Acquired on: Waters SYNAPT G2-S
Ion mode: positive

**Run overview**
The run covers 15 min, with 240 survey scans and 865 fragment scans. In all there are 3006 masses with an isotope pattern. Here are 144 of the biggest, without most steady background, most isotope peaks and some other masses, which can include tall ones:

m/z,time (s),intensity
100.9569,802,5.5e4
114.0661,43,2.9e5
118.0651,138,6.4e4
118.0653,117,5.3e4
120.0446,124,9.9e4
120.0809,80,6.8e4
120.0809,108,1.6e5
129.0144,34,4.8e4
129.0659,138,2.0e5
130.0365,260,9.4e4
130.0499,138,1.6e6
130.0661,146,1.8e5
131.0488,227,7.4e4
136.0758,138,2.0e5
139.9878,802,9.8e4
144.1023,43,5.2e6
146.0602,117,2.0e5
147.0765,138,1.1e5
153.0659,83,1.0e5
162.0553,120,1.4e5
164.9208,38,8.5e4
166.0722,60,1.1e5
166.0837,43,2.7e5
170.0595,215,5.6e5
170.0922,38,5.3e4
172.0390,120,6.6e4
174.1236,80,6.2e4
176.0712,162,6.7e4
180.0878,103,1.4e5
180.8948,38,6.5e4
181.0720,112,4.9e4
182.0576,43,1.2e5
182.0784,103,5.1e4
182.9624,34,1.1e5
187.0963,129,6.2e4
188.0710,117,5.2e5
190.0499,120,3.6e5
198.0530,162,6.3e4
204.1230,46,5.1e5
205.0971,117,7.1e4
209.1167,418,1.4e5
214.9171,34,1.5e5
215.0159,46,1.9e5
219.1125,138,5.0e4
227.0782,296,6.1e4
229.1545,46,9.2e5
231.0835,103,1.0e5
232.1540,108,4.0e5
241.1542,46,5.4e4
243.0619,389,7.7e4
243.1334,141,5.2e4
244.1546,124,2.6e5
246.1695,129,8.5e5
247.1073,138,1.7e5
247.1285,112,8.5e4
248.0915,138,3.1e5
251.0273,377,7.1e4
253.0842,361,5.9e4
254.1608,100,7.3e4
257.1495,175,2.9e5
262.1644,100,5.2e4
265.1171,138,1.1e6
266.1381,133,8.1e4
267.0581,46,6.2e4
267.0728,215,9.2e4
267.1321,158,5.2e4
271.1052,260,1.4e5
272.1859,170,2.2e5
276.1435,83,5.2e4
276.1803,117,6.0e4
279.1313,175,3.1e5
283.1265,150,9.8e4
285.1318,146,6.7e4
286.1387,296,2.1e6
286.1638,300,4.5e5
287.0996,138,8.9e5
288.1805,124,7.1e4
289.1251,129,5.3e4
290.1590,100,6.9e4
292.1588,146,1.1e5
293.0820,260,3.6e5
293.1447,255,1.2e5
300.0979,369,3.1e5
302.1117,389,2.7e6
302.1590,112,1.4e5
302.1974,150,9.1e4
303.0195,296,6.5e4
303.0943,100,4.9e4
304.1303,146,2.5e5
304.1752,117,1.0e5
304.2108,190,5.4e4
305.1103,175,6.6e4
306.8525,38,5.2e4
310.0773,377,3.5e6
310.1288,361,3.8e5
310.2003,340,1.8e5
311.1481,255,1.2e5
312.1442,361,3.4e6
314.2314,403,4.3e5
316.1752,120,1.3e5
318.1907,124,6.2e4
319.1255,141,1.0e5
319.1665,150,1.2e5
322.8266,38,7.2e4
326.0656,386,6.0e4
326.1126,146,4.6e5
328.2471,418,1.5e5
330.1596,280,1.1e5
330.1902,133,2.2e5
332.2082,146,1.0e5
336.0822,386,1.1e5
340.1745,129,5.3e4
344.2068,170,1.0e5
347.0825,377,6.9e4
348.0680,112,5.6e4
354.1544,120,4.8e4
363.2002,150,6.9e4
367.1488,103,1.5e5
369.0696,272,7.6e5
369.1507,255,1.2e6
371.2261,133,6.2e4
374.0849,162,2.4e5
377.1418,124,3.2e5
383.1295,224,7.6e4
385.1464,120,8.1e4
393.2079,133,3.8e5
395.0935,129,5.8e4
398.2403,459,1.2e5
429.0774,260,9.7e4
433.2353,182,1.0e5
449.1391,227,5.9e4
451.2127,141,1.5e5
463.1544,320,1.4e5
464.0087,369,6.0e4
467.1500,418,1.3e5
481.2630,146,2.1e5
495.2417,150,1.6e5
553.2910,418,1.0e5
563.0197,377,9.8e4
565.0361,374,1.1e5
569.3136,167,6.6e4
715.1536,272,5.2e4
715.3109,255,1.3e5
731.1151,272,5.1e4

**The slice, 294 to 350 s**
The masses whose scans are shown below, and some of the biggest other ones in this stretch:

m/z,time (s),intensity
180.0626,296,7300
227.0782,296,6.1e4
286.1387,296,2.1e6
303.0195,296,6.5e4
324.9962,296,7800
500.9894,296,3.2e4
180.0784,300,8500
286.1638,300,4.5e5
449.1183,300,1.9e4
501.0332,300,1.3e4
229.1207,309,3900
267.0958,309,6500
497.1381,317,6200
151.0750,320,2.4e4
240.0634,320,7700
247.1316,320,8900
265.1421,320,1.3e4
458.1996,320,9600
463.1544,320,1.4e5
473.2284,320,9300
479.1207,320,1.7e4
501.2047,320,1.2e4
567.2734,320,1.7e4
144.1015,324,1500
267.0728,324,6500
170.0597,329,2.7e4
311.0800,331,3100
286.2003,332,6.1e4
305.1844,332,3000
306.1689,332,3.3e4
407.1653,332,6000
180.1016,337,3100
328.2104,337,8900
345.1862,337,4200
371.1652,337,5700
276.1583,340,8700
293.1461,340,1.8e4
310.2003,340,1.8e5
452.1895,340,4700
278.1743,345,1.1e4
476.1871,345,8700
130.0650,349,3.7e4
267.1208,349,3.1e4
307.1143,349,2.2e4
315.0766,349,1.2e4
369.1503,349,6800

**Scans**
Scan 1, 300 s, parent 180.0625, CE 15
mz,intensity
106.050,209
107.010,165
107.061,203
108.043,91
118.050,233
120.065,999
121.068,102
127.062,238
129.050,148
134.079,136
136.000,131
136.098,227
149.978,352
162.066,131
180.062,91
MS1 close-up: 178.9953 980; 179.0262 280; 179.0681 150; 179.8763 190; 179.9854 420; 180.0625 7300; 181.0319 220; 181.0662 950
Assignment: Low-mass fragments fit 118.050 C4H8NO3+, 106.050 C3H8NO3+.

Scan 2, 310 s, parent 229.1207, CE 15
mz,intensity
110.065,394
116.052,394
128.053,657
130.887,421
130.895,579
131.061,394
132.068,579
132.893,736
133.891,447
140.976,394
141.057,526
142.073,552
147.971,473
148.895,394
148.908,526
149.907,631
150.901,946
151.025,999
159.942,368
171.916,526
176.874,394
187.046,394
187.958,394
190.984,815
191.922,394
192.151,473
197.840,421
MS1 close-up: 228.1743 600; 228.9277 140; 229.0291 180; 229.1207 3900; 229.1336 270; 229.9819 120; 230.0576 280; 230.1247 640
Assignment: Best ion formula, uncertain: C15H17O2+. This scan alone may not settle the call. Some main peaks are unassigned, so the spectrum may be mixed.

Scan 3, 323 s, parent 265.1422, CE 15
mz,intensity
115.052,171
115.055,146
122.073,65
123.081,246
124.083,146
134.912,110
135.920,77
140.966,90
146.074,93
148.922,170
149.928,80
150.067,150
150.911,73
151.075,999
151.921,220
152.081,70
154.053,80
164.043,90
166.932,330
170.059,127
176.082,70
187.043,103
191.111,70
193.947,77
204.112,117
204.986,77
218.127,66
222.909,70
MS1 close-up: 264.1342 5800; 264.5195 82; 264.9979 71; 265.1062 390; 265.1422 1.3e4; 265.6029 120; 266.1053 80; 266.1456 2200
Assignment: Best ion formula, uncertain: C15H21O4+.
Ranked candidates for C15H20O4 [M+H]+: Gamma-CEHC, Cc1c(O)cc2c(c1C)OC(C)(CCC(=O)O)CC2, p=0.12 | other, p=0.88
Peak assignments: 115.055 C9H7+ | 123.081 C8H11O+ | 151.075 C9H11O2+

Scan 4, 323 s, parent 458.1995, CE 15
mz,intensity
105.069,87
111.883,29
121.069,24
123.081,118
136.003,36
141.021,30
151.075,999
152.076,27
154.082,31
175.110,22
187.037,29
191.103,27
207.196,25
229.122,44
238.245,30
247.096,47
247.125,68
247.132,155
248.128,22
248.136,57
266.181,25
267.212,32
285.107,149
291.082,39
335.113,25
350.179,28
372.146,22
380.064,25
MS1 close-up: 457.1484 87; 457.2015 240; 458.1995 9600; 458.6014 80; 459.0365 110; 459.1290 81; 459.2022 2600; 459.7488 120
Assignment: Likely formula C21H28O10 ([M+NH4]+, ion C21H32NO10+). This scan alone may not settle the call.
Ranked candidates for C21H28O10 [M+NH4]+: gamma-CEHC glucuronide, Cc1c(OC2OC(C(=O)O)C(O)C(O)C2O)cc2c(c1C)OC(C)(CCC(=O)O)CC2, p=0.15 | other, p=0.85
Peak assignments: 105.069 C8H9+ | 123.081 C8H11O+ | 151.075 C9H11O2+ | 229.122 C15H17O2+ | 247.096 C14H15O4+ | 247.132 C15H19O3+

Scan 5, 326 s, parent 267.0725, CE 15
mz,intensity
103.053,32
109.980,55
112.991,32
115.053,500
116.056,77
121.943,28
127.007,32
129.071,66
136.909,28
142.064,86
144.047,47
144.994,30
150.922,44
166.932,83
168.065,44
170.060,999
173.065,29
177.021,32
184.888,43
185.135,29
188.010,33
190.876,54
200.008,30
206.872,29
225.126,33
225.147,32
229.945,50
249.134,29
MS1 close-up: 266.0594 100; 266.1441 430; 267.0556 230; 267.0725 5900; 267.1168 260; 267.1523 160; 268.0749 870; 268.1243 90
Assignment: Best ion formula, uncertain: C13H12N2NaO3+. This scan alone may not settle the call.
Ranked candidates for C13H12N2O3 [M+Na]+: 2-[3-(1H-indol-2-yl)prop-2-enoylamino]acetic acid, O=C(O)CNC(=O)C=Cc1cc2ccccc2[nH]1, p=0.11 | Indolyl-3-acryloylglycine, O=C(O)CNC(=O)C=Cc1c[nH]c2ccccc12, p=0.04 | other, p=0.85
Peak assignments: 115.053 C9H7+ | 129.071 C10H9+ | 142.064 C8H9NNa+ | 168.065 C8H10NO3+ | 170.060 C11H8NO+

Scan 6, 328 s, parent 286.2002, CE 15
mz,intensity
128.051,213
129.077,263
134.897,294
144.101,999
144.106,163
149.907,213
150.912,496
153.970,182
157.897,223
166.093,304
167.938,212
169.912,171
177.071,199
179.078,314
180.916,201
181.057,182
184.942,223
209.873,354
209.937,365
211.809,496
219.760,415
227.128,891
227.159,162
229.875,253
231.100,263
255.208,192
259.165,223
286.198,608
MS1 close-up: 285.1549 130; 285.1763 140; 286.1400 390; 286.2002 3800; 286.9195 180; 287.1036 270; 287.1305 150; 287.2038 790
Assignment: Best ion formula, uncertain: C15H28NO4+. Some main peaks are unassigned, so the spectrum may be mixed.

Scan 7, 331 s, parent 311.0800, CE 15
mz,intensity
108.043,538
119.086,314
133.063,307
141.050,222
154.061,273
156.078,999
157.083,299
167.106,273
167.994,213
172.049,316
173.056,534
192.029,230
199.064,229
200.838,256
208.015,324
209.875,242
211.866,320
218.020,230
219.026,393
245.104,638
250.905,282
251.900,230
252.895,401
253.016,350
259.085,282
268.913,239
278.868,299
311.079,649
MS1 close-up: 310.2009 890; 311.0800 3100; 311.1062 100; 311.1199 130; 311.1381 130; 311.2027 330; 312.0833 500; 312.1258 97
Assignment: [M+H]+ of C12H14N4O4S; best candidate, uncertain: Sulfadimethoxine, COc1cc(NS(=O)(=O)c2ccc(N)cc2)nc(OC)n1.
Ranked candidates for C12H14N4O4S [M+H]+: Sulfadimethoxine, COc1cc(NS(=O)(=O)c2ccc(N)cc2)nc(OC)n1, p=0.61 | Sulfadoxine, COc1ncnc(NS(=O)(=O)c2ccc(N)cc2)c1OC, p=0.11 | sulphamoprine, COc1cc(OC)nc(NS(=O)(=O)c2ccc(N)cc2)n1, p=0.06 | other, p=0.22
Peak assignments: 119.086 C9H11+ | 154.061 C6H8N3O2+ | 156.078 C6H10N3O2+ | 167.106 C10H15O2+ | 172.049 C9H6N3O+ | 173.056 C6H9N2O4+ | 192.029 C9H6NO4+ | 199.064 C7H11N4OS+ | 245.104 C12H13N4O2+ | 311.079 precursor

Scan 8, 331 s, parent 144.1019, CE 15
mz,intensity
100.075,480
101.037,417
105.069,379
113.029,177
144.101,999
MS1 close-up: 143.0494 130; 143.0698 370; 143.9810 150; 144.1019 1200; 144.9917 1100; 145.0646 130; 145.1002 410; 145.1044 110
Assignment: Composition C7H14NO2+; not identified further. The spectrum may be mixed.

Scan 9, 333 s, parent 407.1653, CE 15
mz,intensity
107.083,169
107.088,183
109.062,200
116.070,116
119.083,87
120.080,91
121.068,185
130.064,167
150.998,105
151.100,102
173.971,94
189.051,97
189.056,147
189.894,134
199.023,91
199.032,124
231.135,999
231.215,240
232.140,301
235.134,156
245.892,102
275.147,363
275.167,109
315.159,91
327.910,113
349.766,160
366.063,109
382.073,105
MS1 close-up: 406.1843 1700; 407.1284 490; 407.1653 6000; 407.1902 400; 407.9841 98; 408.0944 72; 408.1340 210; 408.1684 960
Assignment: Losses from the precursor: C6H8O6 to 231.135. Low-mass fragments fit 116.070 C5H10NO2+.

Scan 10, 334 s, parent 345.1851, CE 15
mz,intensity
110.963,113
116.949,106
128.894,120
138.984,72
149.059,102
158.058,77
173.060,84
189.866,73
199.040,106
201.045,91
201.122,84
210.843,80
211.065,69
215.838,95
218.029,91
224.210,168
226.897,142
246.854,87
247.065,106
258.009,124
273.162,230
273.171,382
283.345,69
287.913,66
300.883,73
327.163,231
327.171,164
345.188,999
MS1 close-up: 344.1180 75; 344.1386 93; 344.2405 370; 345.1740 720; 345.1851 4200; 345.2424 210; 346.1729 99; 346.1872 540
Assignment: Composition C15H30NaO7+; not identified further. This scan alone may not settle the call.

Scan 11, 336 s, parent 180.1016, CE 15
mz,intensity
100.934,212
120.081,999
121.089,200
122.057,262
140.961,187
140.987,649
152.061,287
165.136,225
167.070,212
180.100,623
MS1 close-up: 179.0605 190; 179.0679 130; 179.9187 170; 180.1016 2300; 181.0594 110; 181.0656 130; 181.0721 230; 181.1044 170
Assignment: Losses from the precursor: C2H4O2 to 120.081. Low-mass fragments fit 120.081 C8H10N+. Often a marker: 120.081 (phenylalanine immonium); isomers are possible.

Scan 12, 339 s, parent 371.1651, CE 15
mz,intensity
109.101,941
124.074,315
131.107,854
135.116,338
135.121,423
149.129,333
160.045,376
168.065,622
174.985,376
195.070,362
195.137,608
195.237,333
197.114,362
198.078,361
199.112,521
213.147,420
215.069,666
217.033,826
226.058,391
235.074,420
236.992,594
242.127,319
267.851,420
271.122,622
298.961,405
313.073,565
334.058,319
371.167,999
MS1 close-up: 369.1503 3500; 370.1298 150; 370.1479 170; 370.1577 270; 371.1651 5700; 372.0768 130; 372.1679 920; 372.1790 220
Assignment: Composition C16H28NaO8+; not identified further. This scan alone may not settle the call. Some main peaks are unassigned, so the spectrum may be mixed.

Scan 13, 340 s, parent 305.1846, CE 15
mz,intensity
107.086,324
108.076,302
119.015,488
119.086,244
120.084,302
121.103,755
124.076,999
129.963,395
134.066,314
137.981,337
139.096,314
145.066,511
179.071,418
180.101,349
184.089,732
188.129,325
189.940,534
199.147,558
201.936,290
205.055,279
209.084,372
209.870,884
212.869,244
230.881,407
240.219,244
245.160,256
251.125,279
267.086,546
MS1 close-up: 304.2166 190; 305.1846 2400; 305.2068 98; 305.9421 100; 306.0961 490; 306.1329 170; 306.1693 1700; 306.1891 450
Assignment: Composition C17H25N2O3+; not identified further. This scan alone may not settle the call. Some main peaks are unassigned, so the spectrum may be mixed.

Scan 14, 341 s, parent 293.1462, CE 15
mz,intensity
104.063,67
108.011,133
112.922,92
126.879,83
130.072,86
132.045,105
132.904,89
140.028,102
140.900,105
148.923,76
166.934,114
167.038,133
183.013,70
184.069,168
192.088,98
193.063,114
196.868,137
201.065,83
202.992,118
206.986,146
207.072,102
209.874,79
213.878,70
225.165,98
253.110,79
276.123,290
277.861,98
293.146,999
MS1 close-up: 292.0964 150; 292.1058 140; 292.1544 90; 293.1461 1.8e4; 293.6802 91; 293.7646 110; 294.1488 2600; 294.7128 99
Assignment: Composition C13H22N2NaO4+; not identified further. This scan alone may not settle the call.

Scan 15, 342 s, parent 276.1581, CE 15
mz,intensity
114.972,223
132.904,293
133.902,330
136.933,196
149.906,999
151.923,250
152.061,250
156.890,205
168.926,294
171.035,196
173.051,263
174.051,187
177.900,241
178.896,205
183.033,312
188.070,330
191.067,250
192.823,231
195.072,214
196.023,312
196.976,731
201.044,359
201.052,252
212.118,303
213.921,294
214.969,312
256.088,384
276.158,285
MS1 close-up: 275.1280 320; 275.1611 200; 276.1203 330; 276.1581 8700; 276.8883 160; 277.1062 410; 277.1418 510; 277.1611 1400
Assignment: Composition C16H22NO3+; not identified further. This scan alone may not settle the call. Some main peaks are unassigned, so the spectrum may be mixed.

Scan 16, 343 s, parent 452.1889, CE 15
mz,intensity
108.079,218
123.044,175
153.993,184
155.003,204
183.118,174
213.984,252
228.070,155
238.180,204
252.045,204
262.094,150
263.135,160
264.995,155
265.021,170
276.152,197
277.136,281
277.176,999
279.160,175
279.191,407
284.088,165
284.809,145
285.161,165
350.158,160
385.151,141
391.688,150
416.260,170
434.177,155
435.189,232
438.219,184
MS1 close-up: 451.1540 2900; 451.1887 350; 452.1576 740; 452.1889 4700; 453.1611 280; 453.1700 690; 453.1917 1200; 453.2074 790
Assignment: Composition C22H30NO9+; not identified further. This scan alone may not settle the call.

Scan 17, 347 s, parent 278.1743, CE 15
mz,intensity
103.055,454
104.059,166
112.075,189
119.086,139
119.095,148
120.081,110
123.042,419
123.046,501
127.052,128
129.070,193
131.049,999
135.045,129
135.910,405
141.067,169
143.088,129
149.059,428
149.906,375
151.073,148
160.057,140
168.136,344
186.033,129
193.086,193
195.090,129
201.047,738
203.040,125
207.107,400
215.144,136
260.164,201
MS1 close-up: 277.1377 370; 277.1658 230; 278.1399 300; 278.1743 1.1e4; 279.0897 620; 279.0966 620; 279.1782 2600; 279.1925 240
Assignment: Best ion formula, uncertain: C16H24NO3+. Some main peaks are unassigned, so the spectrum may be mixed.

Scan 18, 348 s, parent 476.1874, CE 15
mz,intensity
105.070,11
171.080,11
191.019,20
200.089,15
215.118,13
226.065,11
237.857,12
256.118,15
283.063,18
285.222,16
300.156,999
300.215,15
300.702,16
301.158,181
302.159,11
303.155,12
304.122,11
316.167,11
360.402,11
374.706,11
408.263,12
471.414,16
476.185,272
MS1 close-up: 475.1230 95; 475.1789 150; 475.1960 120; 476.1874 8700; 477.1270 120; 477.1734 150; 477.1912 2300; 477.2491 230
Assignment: Likely formula C22H31NO9 ([M+Na]+, ion C22H31NNaO9+). Another ion of the same compound would help confirm this.
Peak assignments: 300.156 C16H23NNaO3+ | 476.185 precursor

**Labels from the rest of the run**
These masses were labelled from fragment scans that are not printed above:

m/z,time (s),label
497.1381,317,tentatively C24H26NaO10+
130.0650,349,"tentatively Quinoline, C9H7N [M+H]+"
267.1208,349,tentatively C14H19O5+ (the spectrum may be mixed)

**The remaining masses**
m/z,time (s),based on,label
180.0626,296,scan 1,not assigned
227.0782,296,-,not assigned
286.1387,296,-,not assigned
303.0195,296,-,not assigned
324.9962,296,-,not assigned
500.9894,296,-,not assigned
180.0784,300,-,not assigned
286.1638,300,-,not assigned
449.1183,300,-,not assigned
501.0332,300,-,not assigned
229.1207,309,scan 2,tentatively C15H17O2+ (the spectrum may be mixed)
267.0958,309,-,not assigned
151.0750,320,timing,probably an in-source fragment of the molecule that gives 265.1421 (tentatively C15H21O4+)
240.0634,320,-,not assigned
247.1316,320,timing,probably an in-source fragment of the molecule that gives 458.1996 (C21H28O10)
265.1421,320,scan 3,tentatively C15H21O4+
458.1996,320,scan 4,probably C21H28O10 [M+NH4]+
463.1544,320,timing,probably [M+Na]+ of the molecule that gives 458.1996 (C21H28O10)
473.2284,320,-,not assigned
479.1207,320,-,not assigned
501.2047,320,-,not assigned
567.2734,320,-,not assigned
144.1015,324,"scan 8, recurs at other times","probably C7H14NO2+ (the spectrum may be mixed) (perhaps background, or a peak's tail)"
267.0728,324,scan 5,tentatively C13H12N2NaO3+
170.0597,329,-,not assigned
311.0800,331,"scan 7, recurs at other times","tentatively Sulfadimethoxine, C12H14N4O4S [M+H]+, often an added standard (perhaps background, or a peak's tail)"
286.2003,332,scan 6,tentatively C15H28NO4+ (the spectrum may be mixed)
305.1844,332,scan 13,probably C17H25N2O3+ (the spectrum may be mixed)
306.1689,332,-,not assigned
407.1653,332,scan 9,not assigned
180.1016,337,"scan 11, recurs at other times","not assigned (perhaps background, or a peak's tail)"
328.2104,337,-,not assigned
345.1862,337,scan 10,probably C15H30NaO7+
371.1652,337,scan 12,probably C16H28NaO8+ (the spectrum may be mixed)
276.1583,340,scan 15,probably C16H22NO3+ (the spectrum may be mixed)
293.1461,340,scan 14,probably C13H22N2NaO4+
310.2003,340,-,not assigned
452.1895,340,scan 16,probably C22H30NO9+
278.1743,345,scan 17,tentatively C16H24NO3+ (the spectrum may be mixed)
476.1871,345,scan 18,probably C22H31NO9 [M+Na]+
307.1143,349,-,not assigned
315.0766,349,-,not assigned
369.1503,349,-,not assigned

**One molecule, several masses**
- At 320 s, 3 masses probably come from one molecule, C21H28O10: 458.1996 [M+NH4]+, 463.1544 [M+Na]+ and 247.1316 fragment.